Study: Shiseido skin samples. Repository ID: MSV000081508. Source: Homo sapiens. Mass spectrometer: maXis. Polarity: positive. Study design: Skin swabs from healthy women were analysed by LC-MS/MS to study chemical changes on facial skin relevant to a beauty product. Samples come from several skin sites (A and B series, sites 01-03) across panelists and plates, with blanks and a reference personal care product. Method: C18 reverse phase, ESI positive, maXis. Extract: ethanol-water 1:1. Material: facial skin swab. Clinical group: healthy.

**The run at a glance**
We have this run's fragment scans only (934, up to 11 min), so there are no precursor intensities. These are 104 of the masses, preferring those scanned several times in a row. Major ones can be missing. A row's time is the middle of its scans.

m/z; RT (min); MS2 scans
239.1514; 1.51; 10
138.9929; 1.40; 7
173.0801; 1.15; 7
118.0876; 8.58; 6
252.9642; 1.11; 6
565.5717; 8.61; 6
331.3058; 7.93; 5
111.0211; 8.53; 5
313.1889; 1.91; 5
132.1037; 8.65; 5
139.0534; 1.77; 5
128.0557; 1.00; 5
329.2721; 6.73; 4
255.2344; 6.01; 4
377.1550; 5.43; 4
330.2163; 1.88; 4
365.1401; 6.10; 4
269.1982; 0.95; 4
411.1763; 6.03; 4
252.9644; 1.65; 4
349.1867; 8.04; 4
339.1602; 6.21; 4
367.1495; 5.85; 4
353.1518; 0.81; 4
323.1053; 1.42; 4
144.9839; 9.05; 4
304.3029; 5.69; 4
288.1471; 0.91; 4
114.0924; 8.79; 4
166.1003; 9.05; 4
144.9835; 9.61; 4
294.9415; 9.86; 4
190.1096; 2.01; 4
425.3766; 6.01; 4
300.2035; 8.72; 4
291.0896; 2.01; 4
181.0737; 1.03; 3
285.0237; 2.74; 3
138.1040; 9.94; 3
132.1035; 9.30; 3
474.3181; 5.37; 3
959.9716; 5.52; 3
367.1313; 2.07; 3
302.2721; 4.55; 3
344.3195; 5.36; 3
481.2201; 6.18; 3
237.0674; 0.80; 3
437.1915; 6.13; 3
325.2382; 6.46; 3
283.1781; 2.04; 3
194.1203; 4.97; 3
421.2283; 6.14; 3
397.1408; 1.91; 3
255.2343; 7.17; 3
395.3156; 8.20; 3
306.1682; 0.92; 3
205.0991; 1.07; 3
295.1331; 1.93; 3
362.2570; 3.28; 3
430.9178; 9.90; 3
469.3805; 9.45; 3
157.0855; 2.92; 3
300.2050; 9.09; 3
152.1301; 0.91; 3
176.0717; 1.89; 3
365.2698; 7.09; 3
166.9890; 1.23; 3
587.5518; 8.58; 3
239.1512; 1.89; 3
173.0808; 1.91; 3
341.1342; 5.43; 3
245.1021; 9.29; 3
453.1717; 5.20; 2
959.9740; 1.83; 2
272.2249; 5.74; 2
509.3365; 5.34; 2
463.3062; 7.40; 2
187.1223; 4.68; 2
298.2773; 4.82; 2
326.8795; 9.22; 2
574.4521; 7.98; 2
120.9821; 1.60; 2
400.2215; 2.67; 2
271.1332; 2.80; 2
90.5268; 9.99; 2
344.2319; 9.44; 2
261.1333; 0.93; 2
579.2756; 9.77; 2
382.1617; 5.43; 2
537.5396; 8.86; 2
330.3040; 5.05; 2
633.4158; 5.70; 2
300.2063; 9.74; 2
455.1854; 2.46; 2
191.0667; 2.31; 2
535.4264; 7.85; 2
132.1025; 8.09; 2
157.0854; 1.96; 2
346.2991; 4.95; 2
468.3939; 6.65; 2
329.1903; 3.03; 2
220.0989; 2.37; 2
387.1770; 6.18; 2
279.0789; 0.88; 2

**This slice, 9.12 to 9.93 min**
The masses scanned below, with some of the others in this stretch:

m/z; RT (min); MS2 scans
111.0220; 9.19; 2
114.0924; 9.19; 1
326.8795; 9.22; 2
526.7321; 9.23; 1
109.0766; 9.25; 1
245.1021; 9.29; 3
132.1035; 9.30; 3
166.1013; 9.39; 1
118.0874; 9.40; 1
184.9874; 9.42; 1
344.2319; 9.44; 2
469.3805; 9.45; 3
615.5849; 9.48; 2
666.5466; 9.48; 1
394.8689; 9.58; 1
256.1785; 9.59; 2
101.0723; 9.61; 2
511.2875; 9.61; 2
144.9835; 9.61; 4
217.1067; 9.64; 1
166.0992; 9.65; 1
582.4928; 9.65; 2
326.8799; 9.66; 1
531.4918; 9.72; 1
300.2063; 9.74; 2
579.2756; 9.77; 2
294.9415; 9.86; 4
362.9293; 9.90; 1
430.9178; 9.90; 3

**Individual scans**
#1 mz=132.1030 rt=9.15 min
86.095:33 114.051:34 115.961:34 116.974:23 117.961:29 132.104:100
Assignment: Composition C6H14NO2+; not identified further. A better scan would help confirm this.

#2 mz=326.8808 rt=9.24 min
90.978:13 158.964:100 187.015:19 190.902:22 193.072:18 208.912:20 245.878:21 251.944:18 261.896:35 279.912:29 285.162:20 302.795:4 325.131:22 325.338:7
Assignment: Reads as inorganic or metal-containing ion. A better scan would help confirm this.

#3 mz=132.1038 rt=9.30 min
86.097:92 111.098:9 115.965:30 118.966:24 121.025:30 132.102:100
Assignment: C6H14NO2+; most likely C6H13NO2 as [M+H]+. No structure assigned.
Peaks: 132.102 C6H14NO2+ (precursor) | 86.097 C5H12N+ loss of CH2O2
Possible structures for C6H13NO2 [M+H]+ (probability): Leucine, CC(C)CC(N)C(=O)O 9% | Isoleucine, CCC(C)C(N)C(=O)O 5% | not listed 86%

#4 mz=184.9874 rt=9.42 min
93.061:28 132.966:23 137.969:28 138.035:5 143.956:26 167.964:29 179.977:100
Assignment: Reads as inorganic or metal-containing ion. A better scan would help confirm this.

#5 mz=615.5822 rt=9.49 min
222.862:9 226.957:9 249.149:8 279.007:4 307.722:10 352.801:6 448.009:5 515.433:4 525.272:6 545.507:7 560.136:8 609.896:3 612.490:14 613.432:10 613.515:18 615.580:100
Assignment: Composition C38H76N2NaO2+; not identified further. This ion alone may not settle the call.

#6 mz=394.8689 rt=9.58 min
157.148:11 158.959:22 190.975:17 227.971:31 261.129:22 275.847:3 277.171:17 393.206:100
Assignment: Reads as inorganic or metal-containing ion. A better scan would help confirm this.

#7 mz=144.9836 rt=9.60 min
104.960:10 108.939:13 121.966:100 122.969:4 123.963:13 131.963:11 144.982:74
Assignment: Ion formula probably C5H2N2NaS+. A better scan would help confirm this. Some main peaks are unassigned, so the spectrum may be mixed.

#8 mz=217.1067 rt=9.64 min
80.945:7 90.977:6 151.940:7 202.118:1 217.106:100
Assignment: Reads as inorganic or metal-containing ion. A better scan would help confirm this.

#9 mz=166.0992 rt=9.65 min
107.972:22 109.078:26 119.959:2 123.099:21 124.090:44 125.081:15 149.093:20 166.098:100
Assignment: Ion formula probably C8H12N3O+. A better scan would help confirm this.

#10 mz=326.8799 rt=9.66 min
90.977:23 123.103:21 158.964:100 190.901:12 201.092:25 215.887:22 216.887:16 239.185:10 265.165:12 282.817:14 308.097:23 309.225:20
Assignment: Reads as inorganic or metal-containing ion. A better scan would help confirm this.

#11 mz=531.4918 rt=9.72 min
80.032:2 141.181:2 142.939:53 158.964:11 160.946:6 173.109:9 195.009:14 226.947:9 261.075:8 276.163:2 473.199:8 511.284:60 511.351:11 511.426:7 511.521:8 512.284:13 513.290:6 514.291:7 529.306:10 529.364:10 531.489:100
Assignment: Ion formula probably C32H64N2NaO2+. This ion alone may not settle the call. Some main peaks are unassigned, so the spectrum may be mixed.

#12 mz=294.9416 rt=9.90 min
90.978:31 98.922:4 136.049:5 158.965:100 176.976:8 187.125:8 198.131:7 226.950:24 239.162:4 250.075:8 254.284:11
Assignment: Reads as salt cluster ion.

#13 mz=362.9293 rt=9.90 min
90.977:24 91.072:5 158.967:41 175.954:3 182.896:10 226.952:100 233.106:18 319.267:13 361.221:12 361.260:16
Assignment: Reads as salt cluster ion.

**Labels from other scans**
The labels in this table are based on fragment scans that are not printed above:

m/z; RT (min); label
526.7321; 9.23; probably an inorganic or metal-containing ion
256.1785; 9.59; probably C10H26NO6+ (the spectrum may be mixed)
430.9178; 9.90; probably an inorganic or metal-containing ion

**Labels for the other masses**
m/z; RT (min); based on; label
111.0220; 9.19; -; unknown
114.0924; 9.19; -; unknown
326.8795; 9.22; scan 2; probably an inorganic or metal-containing ion
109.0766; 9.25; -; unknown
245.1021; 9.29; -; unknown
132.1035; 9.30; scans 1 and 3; probably C6H13NO2 [M+H]+
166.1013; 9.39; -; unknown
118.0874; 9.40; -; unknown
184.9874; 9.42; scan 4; probably an inorganic or metal-containing ion
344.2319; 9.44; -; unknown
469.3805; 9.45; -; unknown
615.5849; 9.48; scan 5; probably C38H76N2NaO2+
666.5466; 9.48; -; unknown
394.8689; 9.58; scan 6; probably an inorganic or metal-containing ion
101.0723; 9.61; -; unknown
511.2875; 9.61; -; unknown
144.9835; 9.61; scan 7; tentatively C5H2N2NaS+ (the spectrum may be mixed)
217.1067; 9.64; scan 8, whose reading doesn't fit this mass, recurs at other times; unknown (perhaps background, or a peak's tail)
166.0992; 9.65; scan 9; tentatively C8H12N3O+
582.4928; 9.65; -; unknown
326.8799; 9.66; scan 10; probably an inorganic or metal-containing ion
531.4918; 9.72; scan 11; tentatively C32H64N2NaO2+ (the spectrum may be mixed)
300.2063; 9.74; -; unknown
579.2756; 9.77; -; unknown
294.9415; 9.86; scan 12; probably a salt cluster ion
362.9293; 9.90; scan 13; probably a salt cluster ion